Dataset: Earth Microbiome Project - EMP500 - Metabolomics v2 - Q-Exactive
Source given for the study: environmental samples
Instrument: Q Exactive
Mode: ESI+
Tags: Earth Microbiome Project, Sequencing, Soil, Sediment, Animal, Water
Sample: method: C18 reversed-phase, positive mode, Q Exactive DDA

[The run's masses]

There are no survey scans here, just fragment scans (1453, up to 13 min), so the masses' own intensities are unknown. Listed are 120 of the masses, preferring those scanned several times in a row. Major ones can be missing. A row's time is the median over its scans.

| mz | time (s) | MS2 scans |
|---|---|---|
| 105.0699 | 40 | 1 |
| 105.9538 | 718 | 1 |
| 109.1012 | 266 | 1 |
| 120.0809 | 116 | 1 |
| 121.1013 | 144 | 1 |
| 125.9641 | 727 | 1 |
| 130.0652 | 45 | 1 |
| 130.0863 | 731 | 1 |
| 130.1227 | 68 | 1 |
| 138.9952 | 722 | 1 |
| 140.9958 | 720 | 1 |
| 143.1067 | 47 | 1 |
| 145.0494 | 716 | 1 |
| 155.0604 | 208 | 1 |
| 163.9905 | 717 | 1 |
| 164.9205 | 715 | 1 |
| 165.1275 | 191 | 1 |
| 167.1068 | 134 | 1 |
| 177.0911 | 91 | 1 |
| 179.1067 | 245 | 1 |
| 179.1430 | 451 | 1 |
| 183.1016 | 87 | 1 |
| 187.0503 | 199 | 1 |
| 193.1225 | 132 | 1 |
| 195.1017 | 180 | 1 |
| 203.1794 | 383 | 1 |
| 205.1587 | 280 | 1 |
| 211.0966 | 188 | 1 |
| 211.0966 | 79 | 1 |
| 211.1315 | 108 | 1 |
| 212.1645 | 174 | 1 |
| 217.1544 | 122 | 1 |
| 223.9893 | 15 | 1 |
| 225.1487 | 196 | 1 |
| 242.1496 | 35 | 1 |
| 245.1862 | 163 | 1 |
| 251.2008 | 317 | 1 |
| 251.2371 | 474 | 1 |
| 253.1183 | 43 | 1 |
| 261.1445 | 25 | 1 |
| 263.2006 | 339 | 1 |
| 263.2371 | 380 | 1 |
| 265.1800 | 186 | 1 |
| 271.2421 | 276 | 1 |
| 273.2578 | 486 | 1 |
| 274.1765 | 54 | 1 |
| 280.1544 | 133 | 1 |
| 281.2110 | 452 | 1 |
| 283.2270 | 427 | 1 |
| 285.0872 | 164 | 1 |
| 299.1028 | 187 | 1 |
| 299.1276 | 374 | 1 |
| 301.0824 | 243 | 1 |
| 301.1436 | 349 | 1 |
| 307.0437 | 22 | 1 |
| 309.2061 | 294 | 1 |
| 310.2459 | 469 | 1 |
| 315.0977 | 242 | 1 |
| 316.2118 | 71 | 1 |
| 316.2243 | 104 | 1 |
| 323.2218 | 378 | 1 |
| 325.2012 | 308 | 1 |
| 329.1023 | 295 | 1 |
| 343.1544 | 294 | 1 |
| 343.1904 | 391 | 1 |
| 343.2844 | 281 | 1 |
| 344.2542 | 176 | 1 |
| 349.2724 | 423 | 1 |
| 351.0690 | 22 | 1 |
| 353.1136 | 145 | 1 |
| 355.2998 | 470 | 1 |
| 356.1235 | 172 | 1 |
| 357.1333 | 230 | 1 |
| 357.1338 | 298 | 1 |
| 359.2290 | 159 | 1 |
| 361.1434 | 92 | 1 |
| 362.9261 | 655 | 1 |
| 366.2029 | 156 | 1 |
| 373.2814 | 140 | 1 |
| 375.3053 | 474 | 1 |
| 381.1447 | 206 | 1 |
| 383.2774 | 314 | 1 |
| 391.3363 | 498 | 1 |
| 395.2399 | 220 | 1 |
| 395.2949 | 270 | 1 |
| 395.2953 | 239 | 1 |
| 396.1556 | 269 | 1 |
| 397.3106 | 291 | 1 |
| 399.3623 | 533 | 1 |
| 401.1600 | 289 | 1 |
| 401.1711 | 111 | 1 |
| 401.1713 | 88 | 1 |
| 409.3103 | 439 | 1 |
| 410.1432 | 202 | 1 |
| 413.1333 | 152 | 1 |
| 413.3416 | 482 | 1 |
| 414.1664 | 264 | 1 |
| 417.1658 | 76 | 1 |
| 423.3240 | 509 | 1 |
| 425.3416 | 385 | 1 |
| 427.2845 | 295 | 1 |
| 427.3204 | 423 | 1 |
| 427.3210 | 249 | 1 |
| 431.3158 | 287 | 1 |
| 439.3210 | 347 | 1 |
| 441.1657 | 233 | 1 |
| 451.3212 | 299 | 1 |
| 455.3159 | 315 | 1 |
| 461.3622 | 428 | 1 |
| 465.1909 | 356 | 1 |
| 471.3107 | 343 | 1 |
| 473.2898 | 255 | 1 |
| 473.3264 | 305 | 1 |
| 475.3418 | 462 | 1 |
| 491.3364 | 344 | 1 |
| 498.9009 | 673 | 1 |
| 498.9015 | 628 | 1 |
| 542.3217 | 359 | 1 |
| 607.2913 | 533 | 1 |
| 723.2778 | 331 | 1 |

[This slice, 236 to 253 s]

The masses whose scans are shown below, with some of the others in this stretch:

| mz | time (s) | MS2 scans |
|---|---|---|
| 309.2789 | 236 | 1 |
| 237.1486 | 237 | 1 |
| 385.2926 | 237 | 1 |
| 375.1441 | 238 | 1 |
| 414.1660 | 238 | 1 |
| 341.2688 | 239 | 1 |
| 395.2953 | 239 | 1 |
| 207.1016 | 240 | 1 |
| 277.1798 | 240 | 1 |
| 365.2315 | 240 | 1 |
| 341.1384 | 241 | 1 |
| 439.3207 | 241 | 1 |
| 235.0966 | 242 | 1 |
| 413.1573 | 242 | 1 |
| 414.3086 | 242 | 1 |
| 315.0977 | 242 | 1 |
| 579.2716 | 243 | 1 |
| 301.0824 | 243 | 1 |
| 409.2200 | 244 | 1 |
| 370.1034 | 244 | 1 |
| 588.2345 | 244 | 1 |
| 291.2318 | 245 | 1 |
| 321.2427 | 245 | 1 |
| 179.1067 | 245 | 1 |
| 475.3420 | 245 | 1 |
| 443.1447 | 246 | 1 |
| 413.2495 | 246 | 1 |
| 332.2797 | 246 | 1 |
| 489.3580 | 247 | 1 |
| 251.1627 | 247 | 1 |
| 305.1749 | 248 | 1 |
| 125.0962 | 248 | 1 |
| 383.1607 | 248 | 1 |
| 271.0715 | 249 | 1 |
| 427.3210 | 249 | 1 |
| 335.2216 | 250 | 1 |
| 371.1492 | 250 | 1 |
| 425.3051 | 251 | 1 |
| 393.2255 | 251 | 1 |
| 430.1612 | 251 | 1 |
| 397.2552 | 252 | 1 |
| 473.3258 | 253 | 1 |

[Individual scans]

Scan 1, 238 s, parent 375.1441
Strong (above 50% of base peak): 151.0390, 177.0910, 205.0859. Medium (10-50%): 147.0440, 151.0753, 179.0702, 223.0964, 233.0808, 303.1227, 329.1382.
C20H23O7+; most likely C20H22O7 as [M+H]+. No structure assigned. Confidence 0.97.
Peak assignments: m/z 147.0440 C9H7O2+; m/z 151.0390 C8H7O3+; m/z 151.0753 C9H11O2+; m/z 177.0910 C11H13O2+; m/z 179.0702 C10H11O3+; m/z 205.0859 C12H13O3+; m/z 223.0964 C12H15O4+; m/z 233.0808 C13H13O4+; m/z 303.1227 C17H19O5+ (C3H4O2 lost); m/z 329.1382 C19H21O5+ (CH2O2 lost)

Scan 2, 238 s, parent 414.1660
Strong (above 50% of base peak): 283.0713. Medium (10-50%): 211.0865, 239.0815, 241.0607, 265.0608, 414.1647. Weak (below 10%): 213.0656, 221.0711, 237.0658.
C21H24N3O6+; most likely C21H23N3O6 as [M+H]+. No structure assigned. Confidence 0.93. Likely class: Harmala alkaloids.
Possible structures for C21H23N3O6 [M+H]+ (probability): CC(C)CC(NC(=O)CC(O)c1nc(C(=O)O)cc2c1[nH]c1ccccc12)C(=O)O (in silico) (0.15); CCC(C)C(NC(=O)CC(O)c1nc(C(=O)O)cc2c1[nH]c1ccccc12)C(=O)O (in silico) (0.03); not listed (0.82)
Peak assignments: m/z 211.0865 C13H11N2O+; m/z 221.0711 C14H9N2O+; m/z 237.0658 C14H9N2O2+; m/z 239.0815 C14H11N2O2+; m/z 241.0607 C13H9N2O3+; m/z 265.0608 C15H9N2O3+; m/z 283.0713 C15H11N2O4+; m/z 414.1647 C21H24N3O6+ (precursor)

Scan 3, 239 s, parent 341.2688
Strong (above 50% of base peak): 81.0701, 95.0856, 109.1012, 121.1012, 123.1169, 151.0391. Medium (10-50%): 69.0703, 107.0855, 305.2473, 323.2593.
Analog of FA 18:2;O; mass difference +44.0262, +C2H4O. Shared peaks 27, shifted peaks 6. That gives C20H36O4 ([M+H]+). Treat the relationship as a lead only.
Peak assignments: m/z 69.0703 C5H9+; m/z 81.0701 C6H9+; m/z 95.0856 C7H11+; m/z 107.0855 C8H11+; m/z 109.1012 C8H13+; m/z 123.1169 C9H15+; m/z 305.2473 C20H33O2+ (2 H2O lost)

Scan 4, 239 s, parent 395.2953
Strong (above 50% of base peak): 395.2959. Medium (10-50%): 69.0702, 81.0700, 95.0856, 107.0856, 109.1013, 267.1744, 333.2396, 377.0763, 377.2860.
Composition C27H39O2+; not identified further. Confidence 0.96. Likely class: Steroids and steroid derivatives. A better scan would help confirm this.
Peak assignments: m/z 69.0702 C5H9+; m/z 81.0700 C6H9+; m/z 95.0856 C7H11+; m/z 107.0856 C8H11+; m/z 109.1013 C8H13+; m/z 267.1744 C19H23O+; m/z 395.2959 C27H39O2+ (precursor)

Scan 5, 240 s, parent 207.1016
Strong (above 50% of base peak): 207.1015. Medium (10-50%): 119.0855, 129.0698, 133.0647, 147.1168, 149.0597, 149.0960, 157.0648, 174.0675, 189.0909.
Composition C12H15O3+; not identified further. Confidence 1.00.
Peak assignments: m/z 119.0855 C9H11+ (C3H4O3 lost); m/z 129.0698 C10H9+ (C2H6O3 lost); m/z 133.0647 C9H9O+ (C3H6O2 lost); m/z 149.0597 C9H9O2+ (C3H6O lost); m/z 149.0960 C10H13O+ (C2H2O2 lost); m/z 157.0648 C11H9O+; m/z 174.0675 C11H10O2+•; m/z 189.0909 C12H13O2+ (H2O lost); m/z 207.1015 C12H15O3+ (precursor)

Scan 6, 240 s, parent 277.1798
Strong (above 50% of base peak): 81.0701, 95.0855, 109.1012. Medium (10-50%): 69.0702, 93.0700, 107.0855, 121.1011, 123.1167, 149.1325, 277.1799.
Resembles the [M+H-2H2O]+ spectrum of FA 18:2;O3 (m/z 293.2111); the precursor differs by -CH4. 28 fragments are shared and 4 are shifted. Ion formula C17H25O3+. Treat the relationship as a lead only.
Peak assignments: m/z 69.0702 C5H9+; m/z 81.0701 C6H9+; m/z 93.0700 C7H9+; m/z 95.0855 C7H11+; m/z 107.0855 C8H11+; m/z 109.1012 C8H13+; m/z 123.1167 C9H15+; m/z 149.1325 C11H17+; m/z 277.1799 C17H25O3+ (precursor)

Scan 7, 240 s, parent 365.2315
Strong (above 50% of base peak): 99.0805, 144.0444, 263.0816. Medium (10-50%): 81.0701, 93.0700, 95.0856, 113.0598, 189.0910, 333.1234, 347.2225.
Tentative composition C21H33O5+. Confidence 0.64.
Peak assignments: m/z 81.0701 C6H9+; m/z 93.0700 C7H9+; m/z 95.0856 C7H11+; m/z 99.0805 C6H11O+; m/z 113.0598 C6H9O2+; m/z 189.0910 C12H13O2+; m/z 347.2225 C21H31O4+ (H2O lost)

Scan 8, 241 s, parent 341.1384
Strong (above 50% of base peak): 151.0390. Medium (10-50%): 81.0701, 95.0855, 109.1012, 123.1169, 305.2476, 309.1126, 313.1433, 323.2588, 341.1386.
Composition C20H21O5+; not identified further. Confidence 0.98.
Peak assignments: m/z 81.0701 C6H9+; m/z 95.0855 C7H11+; m/z 109.1012 C8H13+; m/z 123.1169 C9H15+; m/z 151.0390 C8H7O3+; m/z 309.1126 C19H17O4+ (CH4O lost); m/z 313.1433 C19H21O4+ (CO lost); m/z 341.1386 C20H21O5+ (precursor)

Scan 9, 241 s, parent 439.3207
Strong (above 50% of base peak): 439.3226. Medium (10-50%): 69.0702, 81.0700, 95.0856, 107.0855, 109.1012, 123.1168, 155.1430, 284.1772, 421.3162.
Composition C29H43O3+; not identified further. Confidence 0.99.
Peak assignments: m/z 69.0702 C5H9+; m/z 81.0700 C6H9+; m/z 95.0856 C7H11+; m/z 107.0855 C8H11+; m/z 109.1012 C8H13+; m/z 123.1168 C9H15+; m/z 155.1430 C10H19O+; m/z 284.1772 C19H24O2+•; m/z 439.3226 C29H43O3+ (precursor)

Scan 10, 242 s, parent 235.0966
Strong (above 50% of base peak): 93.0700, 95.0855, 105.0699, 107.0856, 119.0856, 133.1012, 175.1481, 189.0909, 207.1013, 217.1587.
Tentative composition C13H15O4+. Confidence 0.79.
Peak assignments: m/z 93.0700 C7H9+; m/z 95.0855 C7H11+; m/z 105.0699 C8H9+; m/z 107.0856 C8H11+; m/z 119.0856 C9H11+; m/z 189.0909 C12H13O2+ (CH2O2 lost); m/z 207.1013 C12H15O3+ (CO lost)

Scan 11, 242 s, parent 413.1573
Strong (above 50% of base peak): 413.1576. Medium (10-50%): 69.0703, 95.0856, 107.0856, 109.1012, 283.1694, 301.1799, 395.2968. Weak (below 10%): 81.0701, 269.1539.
Tentative composition C21H26NaO7+. Confidence 0.84.
Peak assignments: m/z 69.0703 C5H9+; m/z 81.0701 C6H9+; m/z 95.0856 C7H11+; m/z 107.0856 C8H11+; m/z 109.1012 C8H13+; m/z 269.1539 C18H21O2+; m/z 283.1694 C19H23O2+; m/z 301.1799 C19H25O3+; m/z 413.1576 C21H26NaO7+ (precursor)

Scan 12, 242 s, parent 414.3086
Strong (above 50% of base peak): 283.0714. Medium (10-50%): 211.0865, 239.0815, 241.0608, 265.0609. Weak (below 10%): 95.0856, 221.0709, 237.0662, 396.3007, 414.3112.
Composition C27H41O3+; not identified further. The selected precursor is its M+1 isotope peak.

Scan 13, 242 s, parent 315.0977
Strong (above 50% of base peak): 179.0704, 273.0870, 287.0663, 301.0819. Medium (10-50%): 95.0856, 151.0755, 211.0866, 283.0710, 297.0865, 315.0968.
C16H15N2O5+; most likely C16H14N2O5 as [M+H]+. No structure assigned. Confidence 0.70.
Peak assignments: m/z 151.0755 C9H11O2+; m/z 179.0704 C10H11O3+; m/z 211.0866 C13H11N2O+; m/z 273.0870 C14H13N2O4+ (C2H2O lost); m/z 283.0710 C15H11N2O4+ (CH4O lost); m/z 287.0663 C14H11N2O5+ (C2H4 lost); m/z 297.0865 C16H13N2O4+ (H2O lost); m/z 301.0819 C15H13N2O5+ (CH2 lost); m/z 315.0968 C16H15N2O5+ (precursor)

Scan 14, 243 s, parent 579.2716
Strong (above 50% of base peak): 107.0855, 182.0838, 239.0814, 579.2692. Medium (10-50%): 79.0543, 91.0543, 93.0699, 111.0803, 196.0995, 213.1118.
By mass alone: 111.0803 C7H11O+, 107.0855 C8H11+, 93.0699 C7H9+, 91.0543 C7H7+, 79.0543 C6H7+.

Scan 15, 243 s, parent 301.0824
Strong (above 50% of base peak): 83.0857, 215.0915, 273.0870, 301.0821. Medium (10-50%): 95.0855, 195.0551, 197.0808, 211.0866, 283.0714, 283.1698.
Tentative composition C15H13N2O5+.

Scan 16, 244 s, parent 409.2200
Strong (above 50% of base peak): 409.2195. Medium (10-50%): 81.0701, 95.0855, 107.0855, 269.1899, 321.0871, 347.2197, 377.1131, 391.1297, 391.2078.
Tentative composition C20H34NaO7+. This ion alone may not settle the call. Confidence 0.77.
Peak assignments: m/z 81.0701 C6H9+; m/z 95.0855 C7H11+; m/z 107.0855 C8H11+; m/z 269.1899 C19H25O+; m/z 347.2197 C19H32NaO4+ (CH2O3 lost); m/z 409.2195 C20H34NaO7+ (precursor)

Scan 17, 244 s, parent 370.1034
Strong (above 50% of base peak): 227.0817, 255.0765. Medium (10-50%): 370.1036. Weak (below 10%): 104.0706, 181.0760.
C18H16N3O6+; most likely C18H15N3O6 as [M+H]+. No structure assigned. Confidence 0.99. Likely class: Carboxylic acids and derivatives.
Possible structures for C18H15N3O6 [M+H]+ (probability): CC(=O)c1nc(C(=O)NC(CC(=O)O)C(=O)O)cc2c1[nH]c1ccccc12 (in silico) (0.21); not listed (0.79)
Peak assignments: m/z 181.0760 C12H9N2+; m/z 227.0817 C13H11N2O2+; m/z 255.0765 C14H11N2O3+; m/z 370.1036 C18H16N3O6+ (precursor)

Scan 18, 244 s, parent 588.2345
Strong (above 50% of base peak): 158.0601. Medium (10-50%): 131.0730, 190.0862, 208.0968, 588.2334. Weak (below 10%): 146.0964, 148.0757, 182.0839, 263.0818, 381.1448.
By mass alone: 146.0964 C10H12N+. Ranked ion formulas (unconfirmed): C32H34N3O8+, score 0.27.

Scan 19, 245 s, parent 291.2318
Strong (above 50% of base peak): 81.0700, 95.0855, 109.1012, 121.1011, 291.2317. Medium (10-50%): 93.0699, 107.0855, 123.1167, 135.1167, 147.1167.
Composition C19H31O2+; not identified further. Confidence 1.00.
Peak assignments: m/z 81.0700 C6H9+; m/z 93.0699 C7H9+; m/z 95.0855 C7H11+; m/z 107.0855 C8H11+; m/z 109.1012 C8H13+; m/z 123.1167 C9H15+; m/z 291.2317 C19H31O2+ (precursor)

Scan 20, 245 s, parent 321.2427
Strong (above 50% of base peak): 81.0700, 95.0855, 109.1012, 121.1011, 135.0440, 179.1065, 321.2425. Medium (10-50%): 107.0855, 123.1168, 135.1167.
Composition C20H33O3+; not identified further. Confidence 1.00.
Peak assignments: m/z 81.0700 C6H9+; m/z 95.0855 C7H11+; m/z 107.0855 C8H11+; m/z 109.1012 C8H13+; m/z 123.1168 C9H15+; m/z 135.0440 C8H7O2+; m/z 179.1065 C11H15O2+; m/z 321.2425 C20H33O3+ (precursor)

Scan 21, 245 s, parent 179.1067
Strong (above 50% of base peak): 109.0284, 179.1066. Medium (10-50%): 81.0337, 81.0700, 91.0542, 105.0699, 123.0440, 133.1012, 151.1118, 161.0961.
Composition C11H15O2+; not identified further. Confidence 0.99.
Peak assignments: m/z 81.0337 C5H5O+ (C6H10O lost); m/z 81.0700 C6H9+ (C5H6O2 lost); m/z 91.0542 C7H7+ (C4H8O2 lost); m/z 105.0699 C8H9+ (C3H6O2 lost); m/z 109.0284 C6H5O2+ (C5H10 lost); m/z 123.0440 C7H7O2+ (C4H8 lost); m/z 151.1118 C10H15O+ (CO lost); m/z 161.0961 C11H13O+ (H2O lost); m/z 179.1066 C11H15O2+ (precursor)

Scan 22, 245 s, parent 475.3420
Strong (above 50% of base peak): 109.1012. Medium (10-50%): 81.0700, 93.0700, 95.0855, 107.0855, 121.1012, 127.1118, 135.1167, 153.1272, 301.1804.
Composition C29H47O5+; not identified further. Confidence 0.98.
Peak assignments: m/z 81.0700 C6H9+; m/z 93.0700 C7H9+; m/z 95.0855 C7H11+; m/z 107.0855 C8H11+; m/z 109.1012 C8H13+; m/z 127.1118 C8H15O+; m/z 153.1272 C10H17O+; m/z 301.1804 C19H25O3+

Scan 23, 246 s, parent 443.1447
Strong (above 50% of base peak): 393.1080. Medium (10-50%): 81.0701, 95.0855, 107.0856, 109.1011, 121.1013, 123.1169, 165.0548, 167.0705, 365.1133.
Ranked ion formulas (unconfirmed): C22H23N2O8+, score 0.52. Top candidate: [M+H]+ of C22H22N2O8. If C22H23N2O8+: fragments: 393.1080 C21H17N2O6+, 365.1133 C20H17N2O5+, 167.0705 C9H11O3+, 165.0548 C9H9O3+, 123.1169 C9H15+, 109.1011 C8H13+, 107.0856 C8H11+, 95.0855 C7H11+, 81.0701 C6H9+.

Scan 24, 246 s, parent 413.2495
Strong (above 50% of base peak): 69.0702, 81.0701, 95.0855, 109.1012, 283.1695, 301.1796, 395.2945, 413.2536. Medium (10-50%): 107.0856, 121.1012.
By mass alone: 109.1012 C8H13+, 107.0856 C8H11+, 95.0855 C7H11+, 81.0701 C6H9+, 69.0702 C5H9+.

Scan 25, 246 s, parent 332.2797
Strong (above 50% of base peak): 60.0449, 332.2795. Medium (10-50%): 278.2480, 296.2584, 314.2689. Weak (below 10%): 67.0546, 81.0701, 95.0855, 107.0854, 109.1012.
C18H38NO4+; most likely C18H37NO4 as [M+H]+. No structure assigned. Confidence 0.95.
Possible structures for C18H37NO4 [M+H]+ (probability): OCC(O)CCCCCCCCCCC1CCC(O)C(CO)N1 (0.14); not listed (0.86)
Peak assignments: m/z 60.0449 C2H6NO+; m/z 67.0546 C5H7+; m/z 81.0701 C6H9+; m/z 95.0855 C7H11+; m/z 107.0854 C8H11+; m/z 109.1012 C8H13+; m/z 278.2480 C18H32NO+ (3 H2O lost); m/z 296.2584 C18H34NO2+ (2 H2O lost); m/z 314.2689 C18H36NO3+ (H2O lost); m/z 332.2795 C18H38NO4+ (precursor)

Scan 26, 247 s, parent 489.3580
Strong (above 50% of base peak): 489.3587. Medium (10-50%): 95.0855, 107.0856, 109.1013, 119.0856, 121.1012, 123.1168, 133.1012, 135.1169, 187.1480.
Composition C30H49O5+; not identified further. Confidence 1.00. Likely class: Prenol lipids.
Peak assignments: m/z 95.0855 C7H11+; m/z 107.0856 C8H11+; m/z 109.1013 C8H13+; m/z 119.0856 C9H11+; m/z 123.1168 C9H15+; m/z 187.1480 C14H19+; m/z 489.3587 C30H49O5+ (precursor)

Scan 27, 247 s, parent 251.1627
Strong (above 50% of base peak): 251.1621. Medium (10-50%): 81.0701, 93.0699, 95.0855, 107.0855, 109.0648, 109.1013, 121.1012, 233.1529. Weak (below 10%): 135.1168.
Mass differences fit H2O to 233.1529. By mass alone: 109.1013 C8H13+, 109.0648 C7H9O+, 107.0855 C8H11+, 95.0855 C7H11+, 93.0699 C7H9+, 81.0701 C6H9+.

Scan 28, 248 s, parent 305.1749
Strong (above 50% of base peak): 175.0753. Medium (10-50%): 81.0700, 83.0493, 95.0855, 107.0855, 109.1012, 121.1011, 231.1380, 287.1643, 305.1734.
Composition C18H25O4+; not identified further. Confidence 1.00.
Peak assignments: m/z 81.0700 C6H9+; m/z 83.0493 C5H7O+; m/z 95.0855 C7H11+; m/z 107.0855 C8H11+; m/z 109.1012 C8H13+; m/z 175.0753 C11H11O2+; m/z 231.1380 C15H19O2+ (C3H6O2 lost); m/z 287.1643 C18H23O3+ (H2O lost); m/z 305.1734 C18H25O4+ (precursor)

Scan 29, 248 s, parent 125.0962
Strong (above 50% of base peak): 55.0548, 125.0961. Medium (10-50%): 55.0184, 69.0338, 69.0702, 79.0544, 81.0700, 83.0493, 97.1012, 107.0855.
Composition C8H13O+; not identified further. Confidence 1.00.
Peak assignments: m/z 55.0184 C3H3O+ (C5H10 lost); m/z 55.0548 C4H7+ (C4H6O lost); m/z 69.0338 C4H5O+ (C4H8 lost); m/z 69.0702 C5H9+ (C3H4O lost); m/z 79.0544 C6H7+ (C2H6O lost); m/z 81.0700 C6H9+ (C2H4O lost); m/z 83.0493 C5H7O+ (C3H6 lost); m/z 97.1012 C7H13+ (CO lost); m/z 107.0855 C8H11+ (H2O lost); m/z 125.0961 C8H13O+ (precursor)

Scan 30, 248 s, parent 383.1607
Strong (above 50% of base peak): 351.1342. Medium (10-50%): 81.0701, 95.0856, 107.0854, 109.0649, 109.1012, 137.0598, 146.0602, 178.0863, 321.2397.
Mass differences fit CH4O to 351.1342. Ranked ion formulas (unconfirmed): C21H23N2O5+, score 0.54. Top candidate: [M+H]+ of C21H22N2O5. If C21H23N2O5+: peaks explained: 351.1342 C20H19N2O4+, 178.0863 C10H12NO2+, 146.0602 C9H8NO+, 137.0598 C8H9O2+, 109.1012 C8H13+, 109.0649 C7H9O+, 107.0854 C8H11+, 95.0856 C7H11+, 81.0701 C6H9+.

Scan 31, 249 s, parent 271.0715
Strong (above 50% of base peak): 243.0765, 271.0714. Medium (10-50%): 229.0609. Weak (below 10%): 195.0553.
C14H11N2O4+; most likely C14H10N2O4 as [M+H]+. No structure assigned. Confidence 0.99.
Possible structures for C14H10N2O4 [M+H]+ (probability): O=C(O)c1cc2c([nH]c3ccccc32)c(C(=O)CO)n1 (in silico) (0.21); not listed (0.79)
Peak assignments: m/z 195.0553 C12H7N2O+ (C2H4O3 lost); m/z 229.0609 C12H9N2O3+ (C2H2O lost); m/z 243.0765 C13H11N2O3+ (CO lost); m/z 271.0714 C14H11N2O4+ (precursor)

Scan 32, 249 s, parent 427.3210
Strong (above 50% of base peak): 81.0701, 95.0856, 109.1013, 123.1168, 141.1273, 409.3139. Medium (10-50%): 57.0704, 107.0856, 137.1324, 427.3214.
Composition C28H43O3+; not identified further. Confidence 1.00.
Peak assignments: m/z 57.0704 C4H9+; m/z 81.0701 C6H9+; m/z 95.0856 C7H11+; m/z 107.0856 C8H11+; m/z 109.1013 C8H13+; m/z 123.1168 C9H15+; m/z 137.1324 C10H17+; m/z 141.1273 C9H17O+; m/z 427.3214 C28H43O3+ (precursor)

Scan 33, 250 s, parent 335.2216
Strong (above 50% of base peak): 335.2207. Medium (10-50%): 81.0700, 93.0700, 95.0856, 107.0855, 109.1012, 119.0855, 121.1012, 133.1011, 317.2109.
Composition C20H31O4+; not identified further. Confidence 1.00.
Peak assignments: m/z 81.0700 C6H9+; m/z 93.0700 C7H9+; m/z 95.0856 C7H11+; m/z 107.0855 C8H11+; m/z 109.1012 C8H13+; m/z 119.0855 C9H11+; m/z 317.2109 C20H29O3+ (H2O lost); m/z 335.2207 C20H31O4+ (precursor)

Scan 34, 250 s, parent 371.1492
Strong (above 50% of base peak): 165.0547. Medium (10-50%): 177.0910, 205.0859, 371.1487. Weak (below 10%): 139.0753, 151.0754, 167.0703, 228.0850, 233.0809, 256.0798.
Composition C21H23O6+; not identified further. Confidence 0.98.
Peak assignments: m/z 139.0753 C8H11O2+; m/z 151.0754 C9H11O2+; m/z 165.0547 C9H9O3+; m/z 167.0703 C9H11O3+; m/z 177.0910 C11H13O2+; m/z 205.0859 C12H13O3+; m/z 233.0809 C13H13O4+; m/z 371.1487 C21H23O6+ (precursor)

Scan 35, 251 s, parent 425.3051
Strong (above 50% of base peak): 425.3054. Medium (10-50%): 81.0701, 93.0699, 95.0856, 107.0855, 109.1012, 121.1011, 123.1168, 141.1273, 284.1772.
Composition C28H41O3+; not identified further. Confidence 1.00.
Peak assignments: m/z 81.0701 C6H9+; m/z 93.0699 C7H9+; m/z 95.0856 C7H11+; m/z 107.0855 C8H11+; m/z 109.1012 C8H13+; m/z 123.1168 C9H15+; m/z 141.1273 C9H17O+; m/z 284.1772 C19H24O2+•; m/z 425.3054 C28H41O3+ (precursor)

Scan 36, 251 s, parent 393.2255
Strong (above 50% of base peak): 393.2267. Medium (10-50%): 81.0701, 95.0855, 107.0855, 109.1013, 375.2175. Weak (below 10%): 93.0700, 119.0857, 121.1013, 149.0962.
Tentative composition C22H33O6+. Confidence 0.78.
Peak assignments: m/z 81.0701 C6H9+; m/z 93.0700 C7H9+; m/z 95.0855 C7H11+; m/z 107.0855 C8H11+; m/z 109.1013 C8H13+; m/z 119.0857 C9H11+; m/z 149.0962 C10H13O+; m/z 375.2175 C22H31O5+ (H2O lost); m/z 393.2267 C22H33O6+ (precursor)

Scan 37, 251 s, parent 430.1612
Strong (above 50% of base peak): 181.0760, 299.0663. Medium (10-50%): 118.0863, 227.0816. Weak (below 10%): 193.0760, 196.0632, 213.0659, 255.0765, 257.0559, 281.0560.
Tentative composition C21H24N3O7+. This ion alone may not settle the call. Confidence 0.82.
Peak assignments: m/z 118.0863 C5H12NO2+; m/z 181.0760 C12H9N2+; m/z 193.0760 C13H9N2+; m/z 213.0659 C12H9N2O2+; m/z 227.0816 C13H11N2O2+; m/z 255.0765 C14H11N2O3+; m/z 257.0559 C13H9N2O4+; m/z 281.0560 C15H9N2O4+; m/z 299.0663 C15H11N2O5+

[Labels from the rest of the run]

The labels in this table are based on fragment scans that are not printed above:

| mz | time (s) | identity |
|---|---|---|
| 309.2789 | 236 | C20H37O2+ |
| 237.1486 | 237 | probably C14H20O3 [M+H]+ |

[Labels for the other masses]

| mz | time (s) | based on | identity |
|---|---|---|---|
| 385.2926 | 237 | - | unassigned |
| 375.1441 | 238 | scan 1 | probably C20H22O7 [M+H]+ |
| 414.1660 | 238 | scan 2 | probably C21H23N3O6 [M+H]+ |
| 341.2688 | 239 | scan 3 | probably C20H36O4 [M+H]+ |
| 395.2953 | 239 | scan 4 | probably C27H39O2+ |
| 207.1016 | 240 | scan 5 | C12H15O3+ |
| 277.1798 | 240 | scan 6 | C17H25O3+ |
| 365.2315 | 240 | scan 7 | tentatively C21H33O5+ |
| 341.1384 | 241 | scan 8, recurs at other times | C20H21O5+ (perhaps background, or a peak's tail) |
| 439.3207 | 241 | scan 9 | C29H43O3+ |
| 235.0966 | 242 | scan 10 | tentatively C13H15O4+ |
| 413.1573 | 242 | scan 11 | tentatively C21H26NaO7+ |
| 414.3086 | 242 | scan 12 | perhaps an isotope peak of C27H41O3+ |
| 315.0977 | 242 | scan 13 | probably C16H14N2O5 [M+H]+ |
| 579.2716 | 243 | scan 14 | unassigned |
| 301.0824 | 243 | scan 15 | tentatively C15H13N2O5+ |
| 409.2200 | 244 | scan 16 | tentatively C20H34NaO7+ |
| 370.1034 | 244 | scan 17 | probably C18H15N3O6 [M+H]+ |
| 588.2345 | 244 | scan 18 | unassigned |
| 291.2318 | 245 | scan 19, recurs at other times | C19H31O2+ (perhaps background, or a peak's tail) |
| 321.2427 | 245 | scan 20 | C20H33O3+ |
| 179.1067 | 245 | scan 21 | C11H15O2+ |
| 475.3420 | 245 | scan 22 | C29H47O5+ |
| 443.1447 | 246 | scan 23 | unassigned |
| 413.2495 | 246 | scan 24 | unassigned |
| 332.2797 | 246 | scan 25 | probably C18H37NO4 [M+H]+ |
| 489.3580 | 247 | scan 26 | C30H49O5+ |
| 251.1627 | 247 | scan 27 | unassigned |
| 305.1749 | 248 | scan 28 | C18H25O4+ |
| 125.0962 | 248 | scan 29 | C8H13O+ |
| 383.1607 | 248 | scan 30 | unassigned |
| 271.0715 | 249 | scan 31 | probably C14H10N2O4 [M+H]+ |
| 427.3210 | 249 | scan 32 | C28H43O3+ |
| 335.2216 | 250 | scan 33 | C20H31O4+ |
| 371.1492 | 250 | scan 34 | C21H23O6+ |
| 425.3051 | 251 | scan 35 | C28H41O3+ |
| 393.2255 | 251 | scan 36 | tentatively C22H33O6+ |
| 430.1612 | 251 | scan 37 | tentatively C21H24N3O7+ |
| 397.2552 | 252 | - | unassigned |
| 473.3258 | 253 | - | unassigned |